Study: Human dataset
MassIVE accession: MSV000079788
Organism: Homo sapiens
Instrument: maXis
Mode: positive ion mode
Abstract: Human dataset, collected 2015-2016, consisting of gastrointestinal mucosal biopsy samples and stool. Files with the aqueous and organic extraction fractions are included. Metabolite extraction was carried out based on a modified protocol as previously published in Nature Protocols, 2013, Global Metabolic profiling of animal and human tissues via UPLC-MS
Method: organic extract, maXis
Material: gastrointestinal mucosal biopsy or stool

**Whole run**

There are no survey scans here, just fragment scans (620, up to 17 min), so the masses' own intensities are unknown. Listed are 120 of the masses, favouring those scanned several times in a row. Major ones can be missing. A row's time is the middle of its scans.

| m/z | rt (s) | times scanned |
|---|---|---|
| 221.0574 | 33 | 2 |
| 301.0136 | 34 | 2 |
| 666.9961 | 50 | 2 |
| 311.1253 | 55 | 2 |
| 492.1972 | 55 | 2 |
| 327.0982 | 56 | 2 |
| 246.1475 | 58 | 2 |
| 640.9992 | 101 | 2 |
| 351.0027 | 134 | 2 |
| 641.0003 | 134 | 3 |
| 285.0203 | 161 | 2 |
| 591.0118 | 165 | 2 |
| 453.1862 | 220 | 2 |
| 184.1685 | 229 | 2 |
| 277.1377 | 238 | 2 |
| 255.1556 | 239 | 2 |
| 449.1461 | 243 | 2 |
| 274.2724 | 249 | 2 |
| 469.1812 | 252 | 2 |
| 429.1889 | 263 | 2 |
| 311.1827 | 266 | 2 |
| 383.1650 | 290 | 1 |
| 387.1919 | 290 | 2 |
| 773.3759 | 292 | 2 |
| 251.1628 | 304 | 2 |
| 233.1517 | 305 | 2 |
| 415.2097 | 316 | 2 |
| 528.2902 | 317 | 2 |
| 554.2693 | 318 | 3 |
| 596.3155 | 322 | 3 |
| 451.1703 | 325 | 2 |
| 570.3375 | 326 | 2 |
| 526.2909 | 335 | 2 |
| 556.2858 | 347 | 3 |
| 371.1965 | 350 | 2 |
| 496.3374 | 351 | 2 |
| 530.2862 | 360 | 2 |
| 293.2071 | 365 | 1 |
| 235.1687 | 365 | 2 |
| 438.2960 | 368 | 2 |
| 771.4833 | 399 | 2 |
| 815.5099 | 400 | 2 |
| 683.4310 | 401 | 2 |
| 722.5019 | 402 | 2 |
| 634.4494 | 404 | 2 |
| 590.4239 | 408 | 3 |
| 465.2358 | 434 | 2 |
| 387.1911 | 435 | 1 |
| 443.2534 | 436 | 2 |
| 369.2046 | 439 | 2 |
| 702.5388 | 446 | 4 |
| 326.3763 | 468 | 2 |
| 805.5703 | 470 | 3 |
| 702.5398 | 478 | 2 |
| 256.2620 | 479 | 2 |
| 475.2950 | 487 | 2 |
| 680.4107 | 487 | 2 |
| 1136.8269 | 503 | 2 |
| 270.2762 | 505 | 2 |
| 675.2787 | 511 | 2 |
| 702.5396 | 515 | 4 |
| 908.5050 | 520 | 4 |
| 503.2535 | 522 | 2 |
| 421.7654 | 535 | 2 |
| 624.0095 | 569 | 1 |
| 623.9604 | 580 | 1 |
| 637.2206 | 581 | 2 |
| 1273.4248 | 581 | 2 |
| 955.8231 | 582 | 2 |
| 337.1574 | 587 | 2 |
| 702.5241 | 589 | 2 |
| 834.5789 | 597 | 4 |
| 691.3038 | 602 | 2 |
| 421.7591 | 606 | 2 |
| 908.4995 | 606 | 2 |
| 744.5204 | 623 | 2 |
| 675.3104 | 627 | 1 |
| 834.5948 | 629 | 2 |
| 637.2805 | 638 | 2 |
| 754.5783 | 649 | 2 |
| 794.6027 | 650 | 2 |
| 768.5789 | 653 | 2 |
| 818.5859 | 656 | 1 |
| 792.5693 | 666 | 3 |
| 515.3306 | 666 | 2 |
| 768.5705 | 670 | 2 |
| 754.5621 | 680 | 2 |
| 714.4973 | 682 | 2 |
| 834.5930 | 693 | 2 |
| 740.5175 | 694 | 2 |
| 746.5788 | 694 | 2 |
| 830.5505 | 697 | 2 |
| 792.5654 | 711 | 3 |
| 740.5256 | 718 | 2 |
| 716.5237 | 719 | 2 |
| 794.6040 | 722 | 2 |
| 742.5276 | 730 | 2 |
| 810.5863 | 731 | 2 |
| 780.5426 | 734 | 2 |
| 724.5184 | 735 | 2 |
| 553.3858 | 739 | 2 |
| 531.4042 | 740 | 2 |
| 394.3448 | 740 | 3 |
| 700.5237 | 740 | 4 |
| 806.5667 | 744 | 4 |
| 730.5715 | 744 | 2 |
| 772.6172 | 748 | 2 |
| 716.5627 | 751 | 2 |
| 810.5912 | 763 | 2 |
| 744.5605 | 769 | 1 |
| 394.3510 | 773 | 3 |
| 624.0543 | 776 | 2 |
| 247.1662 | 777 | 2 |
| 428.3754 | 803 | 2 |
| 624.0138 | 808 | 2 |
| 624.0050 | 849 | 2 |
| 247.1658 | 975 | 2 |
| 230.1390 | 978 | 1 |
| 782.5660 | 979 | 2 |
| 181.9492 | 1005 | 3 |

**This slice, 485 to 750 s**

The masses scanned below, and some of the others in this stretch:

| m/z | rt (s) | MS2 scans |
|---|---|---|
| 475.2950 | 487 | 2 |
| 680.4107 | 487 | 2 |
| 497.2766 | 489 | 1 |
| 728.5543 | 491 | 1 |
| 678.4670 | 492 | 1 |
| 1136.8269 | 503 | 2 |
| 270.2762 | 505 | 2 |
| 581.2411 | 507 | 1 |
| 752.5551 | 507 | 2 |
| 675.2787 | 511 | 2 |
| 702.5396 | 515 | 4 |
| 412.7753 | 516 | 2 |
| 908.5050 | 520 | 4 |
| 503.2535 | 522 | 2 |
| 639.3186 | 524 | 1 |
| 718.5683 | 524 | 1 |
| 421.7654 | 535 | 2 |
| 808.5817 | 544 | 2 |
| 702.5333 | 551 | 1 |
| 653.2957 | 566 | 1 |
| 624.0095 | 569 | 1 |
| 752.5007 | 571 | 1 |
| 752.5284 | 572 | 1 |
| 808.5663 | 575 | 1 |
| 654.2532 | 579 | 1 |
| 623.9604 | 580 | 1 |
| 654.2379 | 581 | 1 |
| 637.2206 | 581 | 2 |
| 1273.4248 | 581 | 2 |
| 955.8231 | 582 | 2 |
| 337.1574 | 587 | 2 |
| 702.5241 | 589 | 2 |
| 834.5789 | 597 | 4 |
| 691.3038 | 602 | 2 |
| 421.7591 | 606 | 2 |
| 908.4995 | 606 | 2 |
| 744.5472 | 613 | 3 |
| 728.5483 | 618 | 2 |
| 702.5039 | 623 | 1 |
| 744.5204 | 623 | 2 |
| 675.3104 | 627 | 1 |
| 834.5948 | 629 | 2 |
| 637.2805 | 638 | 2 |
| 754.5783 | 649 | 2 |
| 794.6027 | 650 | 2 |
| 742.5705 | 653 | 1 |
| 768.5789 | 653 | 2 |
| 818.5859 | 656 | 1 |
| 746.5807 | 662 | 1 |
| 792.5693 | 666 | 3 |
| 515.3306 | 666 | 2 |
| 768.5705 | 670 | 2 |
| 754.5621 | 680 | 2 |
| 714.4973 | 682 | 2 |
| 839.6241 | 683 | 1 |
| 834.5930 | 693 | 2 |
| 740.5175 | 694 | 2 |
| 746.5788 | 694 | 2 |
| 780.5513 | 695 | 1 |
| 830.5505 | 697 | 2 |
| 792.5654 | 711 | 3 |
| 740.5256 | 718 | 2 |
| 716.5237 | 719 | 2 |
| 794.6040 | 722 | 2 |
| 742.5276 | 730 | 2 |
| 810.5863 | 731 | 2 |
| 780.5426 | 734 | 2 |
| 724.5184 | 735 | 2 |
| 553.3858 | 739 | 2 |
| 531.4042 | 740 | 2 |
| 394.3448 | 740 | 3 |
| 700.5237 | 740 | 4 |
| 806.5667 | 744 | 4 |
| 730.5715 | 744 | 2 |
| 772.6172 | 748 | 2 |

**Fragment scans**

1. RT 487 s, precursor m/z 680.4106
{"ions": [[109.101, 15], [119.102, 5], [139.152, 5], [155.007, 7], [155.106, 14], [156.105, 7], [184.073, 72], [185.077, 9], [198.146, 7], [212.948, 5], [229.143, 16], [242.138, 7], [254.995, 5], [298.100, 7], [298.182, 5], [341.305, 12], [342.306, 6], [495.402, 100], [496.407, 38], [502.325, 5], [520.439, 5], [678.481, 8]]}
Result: Assigned ions: 495.402 C30H55O5+, 229.143 C12H21O4+, 155.106 C9H15O2+, 109.101 C8H13+. A weak lead: PS 27:1;O, C33H62NO11P, [M+H]+. Confidence 0.63.

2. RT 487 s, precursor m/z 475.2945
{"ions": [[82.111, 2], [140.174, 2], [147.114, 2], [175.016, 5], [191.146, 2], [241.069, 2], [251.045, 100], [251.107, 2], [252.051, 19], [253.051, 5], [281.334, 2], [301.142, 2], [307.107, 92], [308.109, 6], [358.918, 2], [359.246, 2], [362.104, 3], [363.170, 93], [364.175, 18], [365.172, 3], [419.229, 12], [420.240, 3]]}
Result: Neutral losses: C4H8 to 419.229. Peaks explained: 363.170 C20H28O4P+, 251.045 C12H12O4P+. C28H44O4P+; most likely C28H43O4P as [M+H]+. No structure assigned. Confidence 0.88.

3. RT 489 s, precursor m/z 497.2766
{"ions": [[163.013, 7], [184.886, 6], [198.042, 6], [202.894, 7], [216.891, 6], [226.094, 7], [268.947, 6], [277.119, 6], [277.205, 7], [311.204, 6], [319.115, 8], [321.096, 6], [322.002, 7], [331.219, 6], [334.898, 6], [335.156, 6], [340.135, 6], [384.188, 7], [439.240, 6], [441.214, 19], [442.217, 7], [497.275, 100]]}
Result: Elutes with scan 2, and together they fit one molecule, C28H43O4P, as [M+H]+ there and [M+Na]+ here. That would make the ion C28H43NaO4P+.

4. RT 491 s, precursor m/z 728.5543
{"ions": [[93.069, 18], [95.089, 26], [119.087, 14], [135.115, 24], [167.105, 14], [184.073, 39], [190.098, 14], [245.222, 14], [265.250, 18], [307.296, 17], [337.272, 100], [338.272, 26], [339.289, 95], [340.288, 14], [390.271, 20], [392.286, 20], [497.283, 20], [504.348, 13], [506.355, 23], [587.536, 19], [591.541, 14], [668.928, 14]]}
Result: Neutral losses: C2H8NO4P to 587.536. Peaks explained: 587.536 C39H71O3+, 506.355 C26H53NO6P+, 339.289 C21H39O3+, 337.272 C21H37O3+, 265.250 C18H33O+, 93.069 C7H9+. Best ion formula, uncertain: C41H79NO7P+. Confidence 0.75.

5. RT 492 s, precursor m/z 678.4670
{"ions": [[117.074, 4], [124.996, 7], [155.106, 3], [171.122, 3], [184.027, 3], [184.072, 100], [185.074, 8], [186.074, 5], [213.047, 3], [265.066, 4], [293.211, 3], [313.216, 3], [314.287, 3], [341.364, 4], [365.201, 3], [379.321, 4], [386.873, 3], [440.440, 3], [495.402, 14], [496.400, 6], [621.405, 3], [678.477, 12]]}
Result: Fragments: 496.400 C29H54NO5+, 495.402 C30H55O5+. A weak lead: PC 27:1;O, C35H68NO9P, [M+H]+. Confidence 0.63.

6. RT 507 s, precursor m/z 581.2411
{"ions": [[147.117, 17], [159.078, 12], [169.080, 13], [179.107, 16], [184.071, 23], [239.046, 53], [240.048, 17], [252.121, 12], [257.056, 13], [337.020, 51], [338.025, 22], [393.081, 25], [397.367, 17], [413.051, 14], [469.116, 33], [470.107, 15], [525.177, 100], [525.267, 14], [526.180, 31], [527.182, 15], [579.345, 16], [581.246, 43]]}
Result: Neutral losses: C4H8 to 525.177. Small ions: 147.117 C11H15+.

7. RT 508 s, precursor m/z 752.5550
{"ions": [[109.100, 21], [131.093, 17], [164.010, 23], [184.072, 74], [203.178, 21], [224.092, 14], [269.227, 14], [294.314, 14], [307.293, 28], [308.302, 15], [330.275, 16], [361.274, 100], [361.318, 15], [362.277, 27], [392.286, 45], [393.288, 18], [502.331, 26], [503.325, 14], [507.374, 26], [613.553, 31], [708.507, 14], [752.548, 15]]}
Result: Best ion formula, uncertain: C43H79NO7P+. Confidence 0.83. Class: Glycerophospholipids.

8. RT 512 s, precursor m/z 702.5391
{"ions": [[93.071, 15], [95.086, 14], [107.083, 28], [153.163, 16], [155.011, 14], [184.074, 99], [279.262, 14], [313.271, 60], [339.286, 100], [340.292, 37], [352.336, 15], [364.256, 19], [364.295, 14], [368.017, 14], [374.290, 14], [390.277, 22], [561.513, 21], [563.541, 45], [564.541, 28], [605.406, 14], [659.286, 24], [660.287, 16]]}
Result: Best ion formula, uncertain: C39H77NO7P+. Confidence 0.75. Class: Glycerophospholipids.

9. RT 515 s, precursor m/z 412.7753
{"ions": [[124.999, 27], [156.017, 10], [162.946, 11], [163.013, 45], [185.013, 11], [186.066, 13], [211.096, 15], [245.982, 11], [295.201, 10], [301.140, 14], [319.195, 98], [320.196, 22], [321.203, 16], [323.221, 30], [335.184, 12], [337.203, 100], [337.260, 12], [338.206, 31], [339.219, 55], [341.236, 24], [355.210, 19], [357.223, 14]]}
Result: Not annotated.

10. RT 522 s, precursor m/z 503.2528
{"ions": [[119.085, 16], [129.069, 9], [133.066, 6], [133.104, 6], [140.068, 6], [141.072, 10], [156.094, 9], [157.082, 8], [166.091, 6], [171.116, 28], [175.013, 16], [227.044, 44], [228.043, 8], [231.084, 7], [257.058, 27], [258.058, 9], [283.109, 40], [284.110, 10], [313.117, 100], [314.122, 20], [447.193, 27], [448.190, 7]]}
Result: Neutral losses: C4H8 to 447.193. Best ion formula, uncertain: C28H40O6P+. Confidence 0.52.

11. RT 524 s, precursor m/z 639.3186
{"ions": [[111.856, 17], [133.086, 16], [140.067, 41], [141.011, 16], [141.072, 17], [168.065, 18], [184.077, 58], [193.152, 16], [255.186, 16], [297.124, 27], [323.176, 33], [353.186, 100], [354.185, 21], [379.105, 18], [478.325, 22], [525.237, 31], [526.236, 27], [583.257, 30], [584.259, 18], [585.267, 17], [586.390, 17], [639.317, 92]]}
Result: Neutral losses: C4H8 to 583.257.

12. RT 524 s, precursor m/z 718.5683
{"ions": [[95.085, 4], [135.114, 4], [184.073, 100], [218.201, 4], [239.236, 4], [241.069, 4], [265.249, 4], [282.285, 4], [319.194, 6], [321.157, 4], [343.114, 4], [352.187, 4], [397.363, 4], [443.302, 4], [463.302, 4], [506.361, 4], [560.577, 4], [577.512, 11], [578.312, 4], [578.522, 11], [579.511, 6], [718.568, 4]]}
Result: A weak lead: PC O-32:1, C40H80NO7P, [M+H]+. Confidence 0.58.

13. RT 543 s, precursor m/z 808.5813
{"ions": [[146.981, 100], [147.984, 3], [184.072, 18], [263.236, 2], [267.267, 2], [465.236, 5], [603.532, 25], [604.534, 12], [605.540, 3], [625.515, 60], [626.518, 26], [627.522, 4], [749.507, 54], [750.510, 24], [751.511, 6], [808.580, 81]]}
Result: Neutral losses: C3H9N to 749.507. C44H84NNaO8P+; most likely C44H84NO8P as [M+Na]+. No structure assigned. Confidence 0.70. Class: Glycerophospholipids.

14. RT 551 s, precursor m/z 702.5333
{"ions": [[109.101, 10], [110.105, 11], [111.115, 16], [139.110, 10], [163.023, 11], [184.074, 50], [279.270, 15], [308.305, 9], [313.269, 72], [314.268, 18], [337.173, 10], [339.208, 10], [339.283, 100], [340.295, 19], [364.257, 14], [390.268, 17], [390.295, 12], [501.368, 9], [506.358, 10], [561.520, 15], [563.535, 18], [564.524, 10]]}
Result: Small ions: 109.101 C8H13+.

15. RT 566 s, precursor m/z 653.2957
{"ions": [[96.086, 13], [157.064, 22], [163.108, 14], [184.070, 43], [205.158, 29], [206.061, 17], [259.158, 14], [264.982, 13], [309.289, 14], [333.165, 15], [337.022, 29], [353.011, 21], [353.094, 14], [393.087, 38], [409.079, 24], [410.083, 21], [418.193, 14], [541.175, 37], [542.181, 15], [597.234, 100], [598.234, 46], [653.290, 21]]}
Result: Neutral losses: C4H8 to 597.234.

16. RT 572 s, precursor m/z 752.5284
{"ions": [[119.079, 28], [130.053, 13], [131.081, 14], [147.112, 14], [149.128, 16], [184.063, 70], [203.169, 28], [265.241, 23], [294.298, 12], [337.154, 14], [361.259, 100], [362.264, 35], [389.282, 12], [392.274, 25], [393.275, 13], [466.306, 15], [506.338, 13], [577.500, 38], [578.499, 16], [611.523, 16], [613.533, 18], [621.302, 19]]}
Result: Small ions: 131.081 C5H11N2O2+.

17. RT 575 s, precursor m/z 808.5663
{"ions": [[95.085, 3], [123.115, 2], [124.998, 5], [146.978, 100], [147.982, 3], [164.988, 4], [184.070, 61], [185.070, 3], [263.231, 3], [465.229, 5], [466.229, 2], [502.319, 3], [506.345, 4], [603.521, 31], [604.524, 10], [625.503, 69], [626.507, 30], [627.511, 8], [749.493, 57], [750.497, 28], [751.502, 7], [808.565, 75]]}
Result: Neutral losses: C3H9N to 749.493. Best ion formula, uncertain: C42H83NO11P+. This scan alone may not settle the call. Confidence 0.52.
Possible structures for C42H82NO11P [M+H]+ (probability): CCCCCCCCCCCCCCCC(=O)OCC(COP(=O)([O-])OCC[N+](C)(C)C)OC(=O)CCCCCCCC1OOC(CCCCCCCC)O1: 0.21; other: 0.79

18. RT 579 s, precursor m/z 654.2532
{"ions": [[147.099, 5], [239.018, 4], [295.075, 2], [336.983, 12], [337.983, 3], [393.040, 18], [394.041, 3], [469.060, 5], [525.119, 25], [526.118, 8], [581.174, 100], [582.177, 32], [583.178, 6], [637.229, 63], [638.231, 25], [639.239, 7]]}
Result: Neutral losses: NH3 to 637.229. Ranked ion formulas (unconfirmed): C32H40ClF3N3O6+ 0.22.

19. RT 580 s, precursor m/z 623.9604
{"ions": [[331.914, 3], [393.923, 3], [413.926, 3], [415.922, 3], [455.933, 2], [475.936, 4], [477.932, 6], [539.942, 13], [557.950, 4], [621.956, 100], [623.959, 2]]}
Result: Reads as inorganic or metal-containing ion. Confidence 0.80.

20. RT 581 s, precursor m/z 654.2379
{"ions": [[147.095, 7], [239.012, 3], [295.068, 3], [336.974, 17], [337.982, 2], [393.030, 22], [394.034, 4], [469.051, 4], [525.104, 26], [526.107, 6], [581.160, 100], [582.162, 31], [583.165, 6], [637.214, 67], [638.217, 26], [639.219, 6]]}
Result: Neutral losses: NH3 to 637.214.

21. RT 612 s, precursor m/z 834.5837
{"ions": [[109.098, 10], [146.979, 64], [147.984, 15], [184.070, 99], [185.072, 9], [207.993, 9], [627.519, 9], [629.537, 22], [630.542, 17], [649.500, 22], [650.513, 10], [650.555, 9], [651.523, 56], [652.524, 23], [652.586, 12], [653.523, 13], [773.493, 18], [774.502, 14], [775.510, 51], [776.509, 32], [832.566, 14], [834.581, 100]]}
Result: Neutral losses: C3H9N to 775.510. Best ion formula, uncertain: C44H85NO11P+. This scan alone may not settle the call. Confidence 0.71.

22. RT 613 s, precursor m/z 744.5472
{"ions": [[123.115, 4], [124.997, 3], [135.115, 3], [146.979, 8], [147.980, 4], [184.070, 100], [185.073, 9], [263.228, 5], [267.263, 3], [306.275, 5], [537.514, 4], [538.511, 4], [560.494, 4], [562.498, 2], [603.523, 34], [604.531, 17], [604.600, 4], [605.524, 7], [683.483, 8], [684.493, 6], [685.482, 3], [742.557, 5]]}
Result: Best ion formula, uncertain: C41H79NO8P+.

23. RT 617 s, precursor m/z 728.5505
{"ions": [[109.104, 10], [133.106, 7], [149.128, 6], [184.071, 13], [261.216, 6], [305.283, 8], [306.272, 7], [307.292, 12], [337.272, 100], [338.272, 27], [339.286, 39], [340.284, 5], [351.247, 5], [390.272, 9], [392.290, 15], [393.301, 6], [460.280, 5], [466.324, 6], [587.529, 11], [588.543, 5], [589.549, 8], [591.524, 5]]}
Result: Neutral losses: C2H8NO4P to 587.529. Ion formula C41H79NO7P+; adduct and structure open. This scan alone may not settle the call. Confidence 0.95.

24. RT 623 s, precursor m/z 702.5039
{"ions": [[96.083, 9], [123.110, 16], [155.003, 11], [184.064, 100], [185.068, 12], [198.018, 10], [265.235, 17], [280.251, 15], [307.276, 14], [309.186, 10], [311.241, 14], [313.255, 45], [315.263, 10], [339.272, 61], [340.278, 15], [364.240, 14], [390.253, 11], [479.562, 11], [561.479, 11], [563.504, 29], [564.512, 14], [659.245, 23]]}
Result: Best ion formula, uncertain: C38H73NO8P+.

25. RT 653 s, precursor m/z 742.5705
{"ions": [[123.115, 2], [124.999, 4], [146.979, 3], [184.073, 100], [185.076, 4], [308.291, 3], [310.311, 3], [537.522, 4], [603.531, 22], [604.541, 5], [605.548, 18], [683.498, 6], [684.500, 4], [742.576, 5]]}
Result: C42H81NO7P+; most likely C42H80NO7P as [M+H]+. No structure assigned. Confidence 0.91.

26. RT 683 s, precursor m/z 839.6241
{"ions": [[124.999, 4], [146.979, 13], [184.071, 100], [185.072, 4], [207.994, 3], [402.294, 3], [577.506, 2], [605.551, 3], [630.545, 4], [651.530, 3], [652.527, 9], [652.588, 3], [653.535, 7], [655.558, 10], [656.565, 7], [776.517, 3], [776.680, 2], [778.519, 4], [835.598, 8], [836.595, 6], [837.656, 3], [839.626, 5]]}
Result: Fragments: 652.527 C35H75NO7P+, 630.545 C40H72NO4+, 124.999 C2H6O4P+. Best ion formula, uncertain: C47H88N2O8P+.

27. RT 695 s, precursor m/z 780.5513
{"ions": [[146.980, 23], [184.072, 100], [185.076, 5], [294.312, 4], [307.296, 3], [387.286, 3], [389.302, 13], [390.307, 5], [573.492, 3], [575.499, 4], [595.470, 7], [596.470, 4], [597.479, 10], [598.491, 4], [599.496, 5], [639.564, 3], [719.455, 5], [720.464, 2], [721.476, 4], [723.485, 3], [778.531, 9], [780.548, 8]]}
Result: C44H79NO8P+; most likely C44H78NO8P as [M+H]+. No structure assigned. Confidence 0.92. Class: Glycerophospholipids.

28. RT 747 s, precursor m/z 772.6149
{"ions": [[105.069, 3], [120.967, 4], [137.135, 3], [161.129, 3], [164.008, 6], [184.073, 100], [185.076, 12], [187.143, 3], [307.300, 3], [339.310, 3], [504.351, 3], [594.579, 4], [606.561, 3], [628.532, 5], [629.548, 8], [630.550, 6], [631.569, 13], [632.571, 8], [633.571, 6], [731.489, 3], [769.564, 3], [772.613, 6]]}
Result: ether phosphatidylcholine; PC O-36:2; C44H86NO7P; [M+H]+. Sum composition; the individual chains are not resolved.

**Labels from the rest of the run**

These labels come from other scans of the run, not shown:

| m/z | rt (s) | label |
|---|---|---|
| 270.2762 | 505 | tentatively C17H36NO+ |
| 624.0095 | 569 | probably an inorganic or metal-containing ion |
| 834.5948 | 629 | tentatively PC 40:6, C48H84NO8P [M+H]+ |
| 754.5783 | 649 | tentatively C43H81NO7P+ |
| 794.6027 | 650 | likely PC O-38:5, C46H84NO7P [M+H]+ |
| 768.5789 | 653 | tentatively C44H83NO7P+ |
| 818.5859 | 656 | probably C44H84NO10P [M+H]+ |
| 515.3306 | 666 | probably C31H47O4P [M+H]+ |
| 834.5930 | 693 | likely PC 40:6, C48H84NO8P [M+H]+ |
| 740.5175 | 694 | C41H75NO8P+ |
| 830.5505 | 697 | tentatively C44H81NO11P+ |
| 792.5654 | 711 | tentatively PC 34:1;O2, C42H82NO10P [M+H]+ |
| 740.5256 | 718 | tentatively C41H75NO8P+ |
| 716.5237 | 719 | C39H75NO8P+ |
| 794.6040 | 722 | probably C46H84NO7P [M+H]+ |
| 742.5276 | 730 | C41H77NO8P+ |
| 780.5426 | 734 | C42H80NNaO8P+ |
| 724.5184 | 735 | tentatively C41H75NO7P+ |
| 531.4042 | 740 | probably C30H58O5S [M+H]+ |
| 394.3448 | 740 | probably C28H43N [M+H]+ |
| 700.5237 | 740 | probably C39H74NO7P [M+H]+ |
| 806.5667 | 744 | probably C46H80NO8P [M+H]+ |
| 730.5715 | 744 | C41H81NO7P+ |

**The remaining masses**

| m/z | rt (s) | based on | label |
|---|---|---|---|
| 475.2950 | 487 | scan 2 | probably C28H43O4P [M+H]+ |
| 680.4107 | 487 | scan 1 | tentatively PS 27:1;O, C33H62NO11P [M+H]+ |
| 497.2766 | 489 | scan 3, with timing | probably [M+Na]+ of the molecule that gives 475.2950 (C28H43O4P) |
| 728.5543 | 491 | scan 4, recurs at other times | tentatively C41H79NO7P+ (perhaps background, or a peak's tail) |
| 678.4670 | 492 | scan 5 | tentatively PC 27:1;O, C35H68NO9P [M+H]+ |
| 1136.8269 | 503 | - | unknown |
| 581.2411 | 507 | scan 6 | unknown |
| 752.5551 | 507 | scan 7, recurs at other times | tentatively C43H79NO7P+ (perhaps background, or a peak's tail) |
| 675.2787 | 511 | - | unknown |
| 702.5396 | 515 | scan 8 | tentatively C39H77NO7P+ |
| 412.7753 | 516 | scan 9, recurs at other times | unknown (perhaps background, or a peak's tail) |
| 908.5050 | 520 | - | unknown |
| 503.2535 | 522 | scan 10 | tentatively C28H40O6P+ |
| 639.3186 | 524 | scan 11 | unknown |
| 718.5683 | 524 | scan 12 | tentatively PC O-32:1, C40H80NO7P [M+H]+ |
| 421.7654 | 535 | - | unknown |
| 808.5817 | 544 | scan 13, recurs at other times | probably C44H84NO8P [M+Na]+ (perhaps background, or a peak's tail) |
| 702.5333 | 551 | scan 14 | unknown |
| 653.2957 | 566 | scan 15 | unknown |
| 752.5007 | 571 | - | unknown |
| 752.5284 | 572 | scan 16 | unknown |
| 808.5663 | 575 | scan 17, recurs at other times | tentatively C42H83NO11P+ (perhaps background, or a peak's tail) |
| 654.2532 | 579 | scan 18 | unknown |
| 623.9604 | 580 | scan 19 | probably an inorganic or metal-containing ion |
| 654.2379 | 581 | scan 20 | unknown |
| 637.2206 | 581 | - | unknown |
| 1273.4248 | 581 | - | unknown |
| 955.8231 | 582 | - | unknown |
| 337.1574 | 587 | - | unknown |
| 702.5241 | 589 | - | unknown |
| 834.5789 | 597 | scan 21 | tentatively C44H85NO11P+ |
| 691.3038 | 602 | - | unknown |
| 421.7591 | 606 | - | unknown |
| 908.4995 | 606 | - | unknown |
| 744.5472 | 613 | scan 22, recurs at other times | tentatively C41H79NO8P+ (perhaps background, or a peak's tail) |
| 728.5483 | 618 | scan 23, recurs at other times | probably C41H79NO7P+ (perhaps background, or a peak's tail) |
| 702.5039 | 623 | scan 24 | tentatively C38H73NO8P+ |
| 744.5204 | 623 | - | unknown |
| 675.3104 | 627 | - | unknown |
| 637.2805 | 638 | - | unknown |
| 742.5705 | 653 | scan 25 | probably C42H80NO7P [M+H]+ |
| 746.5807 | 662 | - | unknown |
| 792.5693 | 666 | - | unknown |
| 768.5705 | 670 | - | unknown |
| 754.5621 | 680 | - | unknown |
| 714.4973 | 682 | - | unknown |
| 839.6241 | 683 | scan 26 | tentatively C47H88N2O8P+ |
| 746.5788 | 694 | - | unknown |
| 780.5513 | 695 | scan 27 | probably C44H78NO8P [M+H]+ |
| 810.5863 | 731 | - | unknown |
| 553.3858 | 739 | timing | probably [M+Na]+ of the molecule that gives 531.4042 (C30H58O5S) |
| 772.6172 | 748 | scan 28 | PC O-36:2, C44H86NO7P [M+H]+ |

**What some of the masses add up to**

- At 487 s, 2 masses probably come from one molecule, C28H43O4P: 475.2950 [M+H]+ and 497.2766 [M+Na]+.
- At 740 s, 2 masses probably come from one molecule, C30H58O5S: 531.4042 [M+H]+ and 553.3858 [M+Na]+.